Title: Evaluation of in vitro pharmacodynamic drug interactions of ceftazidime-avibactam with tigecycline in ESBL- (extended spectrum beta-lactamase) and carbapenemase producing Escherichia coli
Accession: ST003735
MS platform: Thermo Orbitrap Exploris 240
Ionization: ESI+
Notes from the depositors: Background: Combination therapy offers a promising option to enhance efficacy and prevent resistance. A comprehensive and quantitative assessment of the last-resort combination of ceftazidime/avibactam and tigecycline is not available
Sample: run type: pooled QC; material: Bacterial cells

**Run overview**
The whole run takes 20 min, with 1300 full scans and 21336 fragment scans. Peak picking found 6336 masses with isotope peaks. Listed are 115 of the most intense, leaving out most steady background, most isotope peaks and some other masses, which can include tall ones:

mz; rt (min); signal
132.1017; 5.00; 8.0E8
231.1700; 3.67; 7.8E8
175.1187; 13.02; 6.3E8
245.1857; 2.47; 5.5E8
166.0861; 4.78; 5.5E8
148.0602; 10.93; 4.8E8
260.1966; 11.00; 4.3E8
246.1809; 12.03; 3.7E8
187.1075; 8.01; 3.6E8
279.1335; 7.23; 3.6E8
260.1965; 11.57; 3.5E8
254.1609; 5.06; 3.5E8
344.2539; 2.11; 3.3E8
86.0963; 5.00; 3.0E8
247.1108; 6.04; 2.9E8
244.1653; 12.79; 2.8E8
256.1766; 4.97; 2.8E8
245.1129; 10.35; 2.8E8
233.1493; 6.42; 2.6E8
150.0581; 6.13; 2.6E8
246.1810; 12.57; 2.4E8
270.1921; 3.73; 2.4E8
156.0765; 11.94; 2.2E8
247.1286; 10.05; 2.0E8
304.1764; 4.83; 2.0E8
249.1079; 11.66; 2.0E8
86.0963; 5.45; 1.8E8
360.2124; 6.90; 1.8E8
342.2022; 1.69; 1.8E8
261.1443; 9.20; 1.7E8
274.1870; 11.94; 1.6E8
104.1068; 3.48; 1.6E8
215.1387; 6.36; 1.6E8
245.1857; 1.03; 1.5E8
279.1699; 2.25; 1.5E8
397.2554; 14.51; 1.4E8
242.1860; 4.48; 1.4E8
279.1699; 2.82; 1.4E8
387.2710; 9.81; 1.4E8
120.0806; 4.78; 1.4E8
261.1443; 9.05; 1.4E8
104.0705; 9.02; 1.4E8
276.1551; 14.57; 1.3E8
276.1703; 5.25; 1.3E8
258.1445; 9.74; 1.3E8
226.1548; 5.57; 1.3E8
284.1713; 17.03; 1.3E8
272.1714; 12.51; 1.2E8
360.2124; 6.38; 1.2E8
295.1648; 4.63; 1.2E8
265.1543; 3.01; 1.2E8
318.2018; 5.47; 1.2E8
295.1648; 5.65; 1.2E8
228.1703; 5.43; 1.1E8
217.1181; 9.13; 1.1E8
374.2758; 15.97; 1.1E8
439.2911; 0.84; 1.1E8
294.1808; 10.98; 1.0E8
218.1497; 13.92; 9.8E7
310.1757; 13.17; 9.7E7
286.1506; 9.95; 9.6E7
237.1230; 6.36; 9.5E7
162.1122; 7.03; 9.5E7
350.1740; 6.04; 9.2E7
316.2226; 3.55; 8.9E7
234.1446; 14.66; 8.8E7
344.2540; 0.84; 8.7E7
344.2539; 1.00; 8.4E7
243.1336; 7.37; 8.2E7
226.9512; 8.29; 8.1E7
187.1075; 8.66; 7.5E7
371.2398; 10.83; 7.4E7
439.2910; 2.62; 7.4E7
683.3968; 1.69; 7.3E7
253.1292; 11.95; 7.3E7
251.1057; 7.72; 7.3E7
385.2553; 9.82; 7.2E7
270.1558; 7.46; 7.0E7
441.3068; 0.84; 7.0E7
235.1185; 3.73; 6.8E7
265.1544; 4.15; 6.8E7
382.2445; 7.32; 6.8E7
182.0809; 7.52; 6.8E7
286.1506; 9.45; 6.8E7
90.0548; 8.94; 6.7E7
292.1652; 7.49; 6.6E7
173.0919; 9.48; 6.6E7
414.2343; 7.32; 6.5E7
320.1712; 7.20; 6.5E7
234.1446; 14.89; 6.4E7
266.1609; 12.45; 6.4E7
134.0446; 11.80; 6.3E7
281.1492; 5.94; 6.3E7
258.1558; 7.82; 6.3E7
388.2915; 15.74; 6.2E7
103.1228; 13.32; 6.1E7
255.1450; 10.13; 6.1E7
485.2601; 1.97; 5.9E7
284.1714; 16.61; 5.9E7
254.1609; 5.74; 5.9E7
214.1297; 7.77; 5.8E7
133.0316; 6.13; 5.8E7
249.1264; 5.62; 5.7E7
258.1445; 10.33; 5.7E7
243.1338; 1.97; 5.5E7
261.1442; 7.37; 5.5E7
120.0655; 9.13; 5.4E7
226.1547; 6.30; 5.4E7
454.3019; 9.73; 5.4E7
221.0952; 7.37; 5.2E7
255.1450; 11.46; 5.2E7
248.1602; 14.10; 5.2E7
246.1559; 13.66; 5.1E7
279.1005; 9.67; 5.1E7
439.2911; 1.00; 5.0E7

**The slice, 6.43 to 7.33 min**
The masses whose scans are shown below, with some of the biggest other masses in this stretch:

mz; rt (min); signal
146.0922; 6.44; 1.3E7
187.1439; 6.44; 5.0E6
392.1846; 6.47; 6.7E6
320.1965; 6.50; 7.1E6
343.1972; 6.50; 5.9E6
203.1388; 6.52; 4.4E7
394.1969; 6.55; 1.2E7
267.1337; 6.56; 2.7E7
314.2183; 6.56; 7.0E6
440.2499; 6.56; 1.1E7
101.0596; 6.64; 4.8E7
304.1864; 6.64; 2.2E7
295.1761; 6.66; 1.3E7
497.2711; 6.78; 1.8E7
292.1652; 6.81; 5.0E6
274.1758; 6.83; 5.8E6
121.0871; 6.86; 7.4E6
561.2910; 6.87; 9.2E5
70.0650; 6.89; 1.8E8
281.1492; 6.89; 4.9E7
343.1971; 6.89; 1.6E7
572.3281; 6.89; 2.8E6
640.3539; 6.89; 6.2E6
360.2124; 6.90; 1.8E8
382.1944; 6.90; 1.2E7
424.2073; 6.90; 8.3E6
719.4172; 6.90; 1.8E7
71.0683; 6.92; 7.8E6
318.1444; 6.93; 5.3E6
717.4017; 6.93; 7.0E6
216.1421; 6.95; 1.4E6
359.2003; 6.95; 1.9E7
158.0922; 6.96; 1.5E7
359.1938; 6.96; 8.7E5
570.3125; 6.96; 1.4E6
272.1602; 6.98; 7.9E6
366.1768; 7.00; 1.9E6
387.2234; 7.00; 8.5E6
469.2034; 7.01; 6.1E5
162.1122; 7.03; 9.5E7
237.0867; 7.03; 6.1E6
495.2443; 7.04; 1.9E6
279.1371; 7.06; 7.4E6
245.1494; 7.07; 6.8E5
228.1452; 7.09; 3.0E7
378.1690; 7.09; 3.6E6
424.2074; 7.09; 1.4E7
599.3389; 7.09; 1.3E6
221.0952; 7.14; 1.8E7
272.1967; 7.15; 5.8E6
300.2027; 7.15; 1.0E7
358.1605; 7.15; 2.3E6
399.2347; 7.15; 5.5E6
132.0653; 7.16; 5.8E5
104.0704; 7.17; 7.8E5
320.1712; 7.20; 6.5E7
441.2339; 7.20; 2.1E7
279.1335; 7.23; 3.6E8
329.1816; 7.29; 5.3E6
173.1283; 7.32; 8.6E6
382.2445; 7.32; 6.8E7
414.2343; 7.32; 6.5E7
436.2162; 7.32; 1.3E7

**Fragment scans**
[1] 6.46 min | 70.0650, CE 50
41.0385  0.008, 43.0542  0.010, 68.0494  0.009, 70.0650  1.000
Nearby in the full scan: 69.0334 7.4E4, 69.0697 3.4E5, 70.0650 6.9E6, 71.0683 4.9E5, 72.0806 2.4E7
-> Ion formula C4H8N+; adduct and structure open. May be an in-source fragment. Confidence 0.99.
Peaks:
41.0385 C3H5+ loss of CH3N
43.0542 C3H7+ loss of HCN
70.0650 C4H8N+ (precursor)

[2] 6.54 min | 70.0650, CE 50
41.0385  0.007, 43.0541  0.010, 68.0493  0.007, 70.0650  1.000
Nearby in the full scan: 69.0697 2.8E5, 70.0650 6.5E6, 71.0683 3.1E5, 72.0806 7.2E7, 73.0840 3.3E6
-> Ion formula C4H8N+; adduct and structure open. Confidence 0.99.
Peaks:
41.0385 C3H5+ loss of CH3N
43.0541 C3H7+ loss of HCN
70.0650 C4H8N+ (precursor)

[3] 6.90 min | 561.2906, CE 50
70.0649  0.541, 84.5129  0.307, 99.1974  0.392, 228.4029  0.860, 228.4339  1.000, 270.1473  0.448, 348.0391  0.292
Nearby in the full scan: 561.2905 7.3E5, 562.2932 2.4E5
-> Tentative composition C28H41N4O8+. This ion alone may not settle the call. Some main peaks are unassigned, so the spectrum may be mixed.

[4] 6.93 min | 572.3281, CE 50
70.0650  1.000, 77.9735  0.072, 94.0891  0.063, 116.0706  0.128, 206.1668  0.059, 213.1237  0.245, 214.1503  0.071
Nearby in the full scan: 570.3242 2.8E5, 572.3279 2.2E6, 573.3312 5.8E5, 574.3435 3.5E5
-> Low-mass fragments fit 116.0706 C5H10NO2+, 70.0650 C4H8N+. No formula scored well. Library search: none.

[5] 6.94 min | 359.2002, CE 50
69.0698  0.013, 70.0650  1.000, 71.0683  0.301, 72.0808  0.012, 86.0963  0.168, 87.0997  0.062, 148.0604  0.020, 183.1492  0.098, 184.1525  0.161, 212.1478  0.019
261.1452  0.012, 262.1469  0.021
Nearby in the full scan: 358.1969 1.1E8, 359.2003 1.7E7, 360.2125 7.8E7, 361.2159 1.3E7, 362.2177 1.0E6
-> Ion C16H28N3O6+, likely [M+H]+ of C16H27N3O6; structure open. The selected precursor is its M+1 isotope peak. Confidence 0.93.

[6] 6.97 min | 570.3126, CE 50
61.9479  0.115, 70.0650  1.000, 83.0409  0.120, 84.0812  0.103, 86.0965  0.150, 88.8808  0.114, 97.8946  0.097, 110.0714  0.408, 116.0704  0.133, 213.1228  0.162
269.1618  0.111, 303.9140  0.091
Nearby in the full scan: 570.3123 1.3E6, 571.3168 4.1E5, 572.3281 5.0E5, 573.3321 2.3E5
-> Low-mass fragments fit 116.0704 C5H10NO2+, 110.0714 C5H8N3+, 86.0965 C5H12N+, 70.0650 C4H8N+. Candidate ion formulas, none certain: C26H44N5O9+ 0.19. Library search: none.

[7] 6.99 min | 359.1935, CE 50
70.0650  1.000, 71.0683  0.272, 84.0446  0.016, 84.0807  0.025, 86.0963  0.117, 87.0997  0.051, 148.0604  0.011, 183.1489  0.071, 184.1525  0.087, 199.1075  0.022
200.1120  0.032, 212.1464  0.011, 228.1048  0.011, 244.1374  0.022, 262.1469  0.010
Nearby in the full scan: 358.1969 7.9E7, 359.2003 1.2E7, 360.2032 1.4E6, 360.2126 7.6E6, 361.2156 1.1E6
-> Low-mass fragments fit 86.0963 C5H12N+, 70.0650 C4H8N+. No formula scored well. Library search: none. The spectrum may be mixed.

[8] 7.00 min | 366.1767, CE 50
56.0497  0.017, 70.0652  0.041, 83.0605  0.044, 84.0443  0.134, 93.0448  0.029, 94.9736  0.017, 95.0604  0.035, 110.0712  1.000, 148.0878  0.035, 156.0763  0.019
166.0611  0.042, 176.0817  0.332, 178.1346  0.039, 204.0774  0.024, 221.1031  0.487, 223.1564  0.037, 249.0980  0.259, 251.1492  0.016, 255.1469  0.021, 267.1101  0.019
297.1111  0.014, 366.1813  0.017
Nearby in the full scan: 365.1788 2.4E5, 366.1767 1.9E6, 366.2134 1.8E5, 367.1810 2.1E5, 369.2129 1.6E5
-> Ion C16H24N5O5+, likely [M+H-H2O]+ of C16H25N5O6; structure open. Confidence 0.86. Class: Polypeptides.
Peaks:
70.0652 C4H8N+
83.0605 C4H7N2+
84.0443 C4H6NO+
110.0712 C5H8N3+
166.0611 C7H8N3O2+
176.0817 C9H10N3O+
221.1031 C10H13N4O2+
249.0980 C11H13N4O3+
Possible structures (probability):
0.13 CC(C)C(NC(=O)C(Cc1cnc[nH]1)NC(=O)C1CCC(=O)N1)C(=O)O as [M+H]+ (in silico)
0.12 CC(C)C(NC(=O)C(Cc1cnc[nH]1)NC(=O)C(N)CCC(=O)O)C(=O)O as [M+H-H2O]+
0.75 not listed

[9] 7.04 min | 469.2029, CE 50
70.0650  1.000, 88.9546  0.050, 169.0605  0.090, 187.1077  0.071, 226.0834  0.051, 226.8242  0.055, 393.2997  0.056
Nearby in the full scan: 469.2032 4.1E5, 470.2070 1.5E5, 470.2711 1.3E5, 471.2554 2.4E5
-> Low-mass fragments fit 169.0605 C7H9N2O3+, 70.0650 C4H8N+. Candidate ion formulas, none certain: C18H33N2O12+ 0.12. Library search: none.

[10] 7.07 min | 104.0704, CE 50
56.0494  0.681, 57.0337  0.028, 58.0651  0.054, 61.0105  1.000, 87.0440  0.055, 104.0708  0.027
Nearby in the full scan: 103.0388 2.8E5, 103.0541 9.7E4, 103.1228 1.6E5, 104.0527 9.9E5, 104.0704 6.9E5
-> Ion C4H10NO2+, likely [M+H]+ of C4H9NO2; structure open. Some main peaks are unassigned, so the spectrum may be mixed. The spectrum may be mixed.

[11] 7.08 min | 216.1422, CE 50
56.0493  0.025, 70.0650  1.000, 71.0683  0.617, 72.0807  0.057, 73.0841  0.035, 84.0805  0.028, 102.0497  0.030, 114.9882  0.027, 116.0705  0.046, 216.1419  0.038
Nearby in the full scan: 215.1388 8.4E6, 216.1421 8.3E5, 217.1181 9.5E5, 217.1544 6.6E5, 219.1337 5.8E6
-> [M+H]+ of C10H18N2O3; probably H-Pro-Val-OH, CC(C)C(NC(=O)C1CCCN1)C(=O)O or a near isomer. Confidence 0.73. Class: Carboxylic acids and derivatives. The selected precursor is its M+1 isotope peak.

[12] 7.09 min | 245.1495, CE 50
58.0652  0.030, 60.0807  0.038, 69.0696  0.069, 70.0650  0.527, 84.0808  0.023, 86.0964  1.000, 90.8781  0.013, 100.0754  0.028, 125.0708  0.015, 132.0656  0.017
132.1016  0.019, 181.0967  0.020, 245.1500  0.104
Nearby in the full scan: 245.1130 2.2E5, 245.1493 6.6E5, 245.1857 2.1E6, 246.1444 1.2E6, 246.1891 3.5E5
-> Ion C11H21N2O4+, likely [M+H]+ of C11H20N2O4; structure open. Confidence 0.89. Class: Carboxylic acids and derivatives. The spectrum may be mixed.
Peaks:
69.0696 C5H9+
70.0650 C4H8N+
86.0964 C5H12N+
245.1500 C11H21N2O4+ (precursor)

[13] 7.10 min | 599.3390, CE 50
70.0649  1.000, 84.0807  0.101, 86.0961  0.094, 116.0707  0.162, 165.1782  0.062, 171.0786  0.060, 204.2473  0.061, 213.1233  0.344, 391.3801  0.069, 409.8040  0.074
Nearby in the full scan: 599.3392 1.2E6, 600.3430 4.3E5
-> Low-mass fragments fit 116.0707 C5H10NO2+, 86.0961 C5H12N+, 84.0807 C5H10N+, 70.0649 C4H8N+. No formula scored well. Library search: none.

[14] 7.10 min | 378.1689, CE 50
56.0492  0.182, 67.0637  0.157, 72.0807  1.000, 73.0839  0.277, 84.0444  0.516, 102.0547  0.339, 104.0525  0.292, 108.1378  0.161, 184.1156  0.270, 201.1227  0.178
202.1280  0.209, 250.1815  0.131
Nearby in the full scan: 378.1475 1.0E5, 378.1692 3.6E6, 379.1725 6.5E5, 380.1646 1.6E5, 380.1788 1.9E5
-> Ion C15H28N3O6S+, likely [M+H]+ of C15H27N3O6S; structure open. Confidence 0.98.
Peaks:
56.0492 C3H6N+
72.0807 C4H10N+
84.0444 C4H6NO+
102.0547 C4H8NO2+
104.0525 C4H10NS+
184.1156 C10H18NS+
201.1227 C9H17N2O3+
Possible structures for C15H27N3O6S [M+H]+ (probability):
0.17 Glu-Val-Met, CSCCC(NC(=O)C(NC(=O)C(N)CCC(=O)O)C(C)C)C(=O)O
0.16 Val-Glu-Met, CSCCC(NC(=O)C(CCC(=O)O)NC(=O)C(N)C(C)C)C(=O)O
0.67 not listed

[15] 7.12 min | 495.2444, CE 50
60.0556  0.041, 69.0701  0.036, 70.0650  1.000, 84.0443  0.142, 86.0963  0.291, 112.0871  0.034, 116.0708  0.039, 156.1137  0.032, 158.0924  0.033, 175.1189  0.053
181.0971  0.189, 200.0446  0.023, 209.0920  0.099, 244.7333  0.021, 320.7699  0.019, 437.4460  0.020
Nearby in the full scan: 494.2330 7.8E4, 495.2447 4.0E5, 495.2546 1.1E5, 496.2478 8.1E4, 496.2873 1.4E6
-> Ion formula C23H35N4O8+; adduct and structure open. Confidence 0.98. Class: Carboxylic acids and derivatives. This scan alone may not settle the call.
Peaks:
70.0650 C4H8N+
84.0443 C4H6NO+
86.0963 C5H12N+
175.1189 C6H15N4O2+
181.0971 C9H13N2O2+
209.0920 C10H13N2O3+

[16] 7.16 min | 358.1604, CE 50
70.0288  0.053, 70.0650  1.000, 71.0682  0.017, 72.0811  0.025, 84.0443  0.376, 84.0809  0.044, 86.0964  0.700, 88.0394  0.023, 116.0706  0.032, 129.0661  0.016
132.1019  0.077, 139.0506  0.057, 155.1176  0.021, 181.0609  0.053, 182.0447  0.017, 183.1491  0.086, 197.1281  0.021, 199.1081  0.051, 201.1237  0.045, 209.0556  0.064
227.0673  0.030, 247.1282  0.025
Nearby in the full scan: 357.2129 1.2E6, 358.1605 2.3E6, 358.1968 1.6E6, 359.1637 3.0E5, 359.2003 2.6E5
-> Ion C15H24N3O7+, likely [M+H]+ of C15H23N3O7; structure open. Confidence 0.79.
Peaks:
70.0288 C3H4NO+
70.0650 C4H8N+
84.0443 C4H6NO+
84.0809 C5H10N+
86.0964 C5H12N+
132.1019 C6H14NO2+
139.0506 C6H7N2O2+
181.0609 C8H9N2O3+
183.1491 C10H19N2O+
199.1081 C9H15N2O3+
201.1237 C9H17N2O3+
209.0556 C9H9N2O4+

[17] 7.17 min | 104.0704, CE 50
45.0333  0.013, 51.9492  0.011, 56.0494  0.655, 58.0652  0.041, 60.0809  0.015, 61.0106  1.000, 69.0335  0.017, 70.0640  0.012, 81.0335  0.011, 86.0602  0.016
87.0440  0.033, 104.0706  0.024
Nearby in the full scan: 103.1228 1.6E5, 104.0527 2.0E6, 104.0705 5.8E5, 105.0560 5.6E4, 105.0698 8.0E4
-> Ion C4H10NO2+, likely [M+H]+ of C4H9NO2; structure open. Some main peaks are unassigned, so the spectrum may be mixed. The spectrum may be mixed.

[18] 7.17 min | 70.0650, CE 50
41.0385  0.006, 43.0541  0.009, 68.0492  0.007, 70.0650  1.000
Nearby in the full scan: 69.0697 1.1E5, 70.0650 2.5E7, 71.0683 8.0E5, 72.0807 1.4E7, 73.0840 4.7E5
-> Ion formula C4H8N+; adduct and structure open. Confidence 0.99.
Peaks:
41.0385 C3H5+ loss of CH3N
43.0541 C3H7+ loss of HCN
70.0650 C4H8N+ (precursor)

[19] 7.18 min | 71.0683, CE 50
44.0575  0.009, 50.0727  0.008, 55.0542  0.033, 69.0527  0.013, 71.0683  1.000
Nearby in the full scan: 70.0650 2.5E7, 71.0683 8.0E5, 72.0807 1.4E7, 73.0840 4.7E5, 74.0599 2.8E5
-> Ion formula C4H8N+; adduct and structure open. The selected precursor is its M+1 isotope peak.

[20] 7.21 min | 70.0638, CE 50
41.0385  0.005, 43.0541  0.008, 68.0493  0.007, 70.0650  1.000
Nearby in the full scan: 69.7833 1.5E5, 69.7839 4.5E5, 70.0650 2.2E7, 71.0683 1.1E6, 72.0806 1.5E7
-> Tentative composition C4H8N+. Confidence 0.88.
Peaks:
41.0385 C3H5+ loss of CH3N
43.0541 C3H7+ loss of HCN
70.0650 C4H8N+ (precursor)

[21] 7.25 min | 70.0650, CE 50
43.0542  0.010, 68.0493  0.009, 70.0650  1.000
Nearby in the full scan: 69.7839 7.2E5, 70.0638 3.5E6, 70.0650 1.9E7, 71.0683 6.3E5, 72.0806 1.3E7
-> Ion formula C4H8N+; adduct and structure open. May be an in-source fragment. Confidence 0.99.
Peaks:
43.0542 C3H7+ loss of HCN
70.0650 C4H8N+ (precursor)

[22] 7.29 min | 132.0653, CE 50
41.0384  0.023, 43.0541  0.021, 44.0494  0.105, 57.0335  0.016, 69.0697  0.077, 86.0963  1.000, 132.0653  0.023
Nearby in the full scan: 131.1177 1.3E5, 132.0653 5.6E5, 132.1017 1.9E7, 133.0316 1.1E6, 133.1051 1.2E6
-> Ion formula C5H10NO3+; adduct and structure open. Some main peaks are unassigned, so the spectrum may be mixed. The spectrum may be mixed.

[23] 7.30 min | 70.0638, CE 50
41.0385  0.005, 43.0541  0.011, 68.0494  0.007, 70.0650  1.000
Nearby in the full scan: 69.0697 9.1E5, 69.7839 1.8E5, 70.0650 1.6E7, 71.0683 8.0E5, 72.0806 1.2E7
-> Tentative composition C4H8N+. Confidence 0.88.
Peaks:
41.0385 C3H5+ loss of CH3N
43.0541 C3H7+ loss of HCN
70.0650 C4H8N+ (precursor)

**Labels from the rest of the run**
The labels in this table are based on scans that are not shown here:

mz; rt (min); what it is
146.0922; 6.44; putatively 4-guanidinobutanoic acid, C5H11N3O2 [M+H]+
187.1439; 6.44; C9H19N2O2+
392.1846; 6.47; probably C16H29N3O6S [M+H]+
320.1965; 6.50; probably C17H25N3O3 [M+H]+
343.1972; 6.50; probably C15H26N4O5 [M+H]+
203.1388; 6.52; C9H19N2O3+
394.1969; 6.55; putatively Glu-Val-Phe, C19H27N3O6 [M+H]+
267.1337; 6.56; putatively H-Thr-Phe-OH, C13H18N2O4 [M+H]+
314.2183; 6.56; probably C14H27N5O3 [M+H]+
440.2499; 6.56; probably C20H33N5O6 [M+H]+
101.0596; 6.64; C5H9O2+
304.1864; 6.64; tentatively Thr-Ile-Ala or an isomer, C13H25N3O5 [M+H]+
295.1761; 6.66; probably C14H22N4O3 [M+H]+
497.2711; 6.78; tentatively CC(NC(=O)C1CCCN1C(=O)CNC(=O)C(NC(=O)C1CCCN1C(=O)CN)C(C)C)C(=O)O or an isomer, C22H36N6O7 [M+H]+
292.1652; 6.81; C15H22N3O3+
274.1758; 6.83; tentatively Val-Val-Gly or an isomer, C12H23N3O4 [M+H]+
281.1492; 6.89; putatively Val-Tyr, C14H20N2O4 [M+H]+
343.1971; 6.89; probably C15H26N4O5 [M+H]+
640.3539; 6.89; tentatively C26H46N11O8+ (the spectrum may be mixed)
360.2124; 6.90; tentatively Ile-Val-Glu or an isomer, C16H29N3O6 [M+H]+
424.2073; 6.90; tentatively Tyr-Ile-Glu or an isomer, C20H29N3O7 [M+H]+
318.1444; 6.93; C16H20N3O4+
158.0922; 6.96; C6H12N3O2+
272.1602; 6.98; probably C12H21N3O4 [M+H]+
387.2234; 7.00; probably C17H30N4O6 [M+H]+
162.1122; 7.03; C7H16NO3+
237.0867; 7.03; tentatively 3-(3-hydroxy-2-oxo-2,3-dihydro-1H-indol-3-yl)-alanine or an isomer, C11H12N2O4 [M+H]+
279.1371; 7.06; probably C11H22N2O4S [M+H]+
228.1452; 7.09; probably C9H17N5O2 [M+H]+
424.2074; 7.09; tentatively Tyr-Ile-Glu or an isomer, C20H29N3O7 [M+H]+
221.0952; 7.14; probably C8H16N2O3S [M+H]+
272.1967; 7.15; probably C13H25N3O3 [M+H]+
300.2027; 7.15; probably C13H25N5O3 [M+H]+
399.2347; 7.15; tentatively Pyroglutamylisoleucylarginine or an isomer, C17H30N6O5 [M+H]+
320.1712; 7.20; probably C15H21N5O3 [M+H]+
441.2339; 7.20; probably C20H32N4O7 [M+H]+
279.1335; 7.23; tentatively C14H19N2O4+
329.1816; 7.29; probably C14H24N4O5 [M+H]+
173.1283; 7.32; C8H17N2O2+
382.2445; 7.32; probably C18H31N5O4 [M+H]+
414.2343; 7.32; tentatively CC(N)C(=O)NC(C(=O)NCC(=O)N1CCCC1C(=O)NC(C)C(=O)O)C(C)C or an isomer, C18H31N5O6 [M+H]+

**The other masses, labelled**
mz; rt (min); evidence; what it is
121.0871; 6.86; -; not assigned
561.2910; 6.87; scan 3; tentatively C28H41N4O8+ (the spectrum may be mixed)
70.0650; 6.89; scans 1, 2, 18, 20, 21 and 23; C4H8N+
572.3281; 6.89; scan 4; not assigned
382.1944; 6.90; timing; probably [M+Na]+ of the molecule that gives 360.2124 (tentatively Ile-Val-Glu or an isomer)
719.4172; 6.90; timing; probably [2M+H]+ of the molecule that gives 360.2124 (tentatively Ile-Val-Glu or an isomer)
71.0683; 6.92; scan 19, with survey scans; probably an isotope peak of 70.0650
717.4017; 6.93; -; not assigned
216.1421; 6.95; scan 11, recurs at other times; perhaps an isotope peak of C10H19N2O3+ (perhaps background, or a peak's tail)
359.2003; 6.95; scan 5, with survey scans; probably an isotope peak of 358.1969
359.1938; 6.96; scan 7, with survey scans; probably an isotope peak of 358.1969
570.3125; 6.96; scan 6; not assigned
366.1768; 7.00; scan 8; probably C16H25N5O6 [M+H-H2O]+
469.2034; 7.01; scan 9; not assigned
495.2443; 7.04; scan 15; probably C23H35N4O8+
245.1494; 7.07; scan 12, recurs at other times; probably C11H20N2O4 [M+H]+ (the spectrum may be mixed) (perhaps background, or a peak's tail)
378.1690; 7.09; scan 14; probably C15H27N3O6S [M+H]+
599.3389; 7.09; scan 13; not assigned
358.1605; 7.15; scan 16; probably C15H23N3O7 [M+H]+
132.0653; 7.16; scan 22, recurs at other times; probably C5H10NO3+ (the spectrum may be mixed) (perhaps background, or a peak's tail)
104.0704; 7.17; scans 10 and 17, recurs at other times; probably C4H9NO2 [M+H]+ (the spectrum may be mixed) (perhaps background, or a peak's tail)
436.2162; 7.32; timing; probably [M+Na]+ of the molecule that gives 414.2343 (C18H31N5O6)

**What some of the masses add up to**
- At 6.90 min, 3 masses probably come from one molecule, tentatively Ile-Val-Glu or an isomer (C16H29N3O6): 360.2124 [M+H]+, 382.1944 [M+Na]+ and 719.4172 [2M+H]+.
- At 7.32 min, 2 masses probably come from one molecule, tentatively CC(N)C(=O)NC(C(=O)NCC(=O)N1CCCC1C(=O)NC(C)C(=O)O)C(C)C or an isomer (C18H31N5O6): 414.2343 [M+H]+ and 436.2162 [M+Na]+.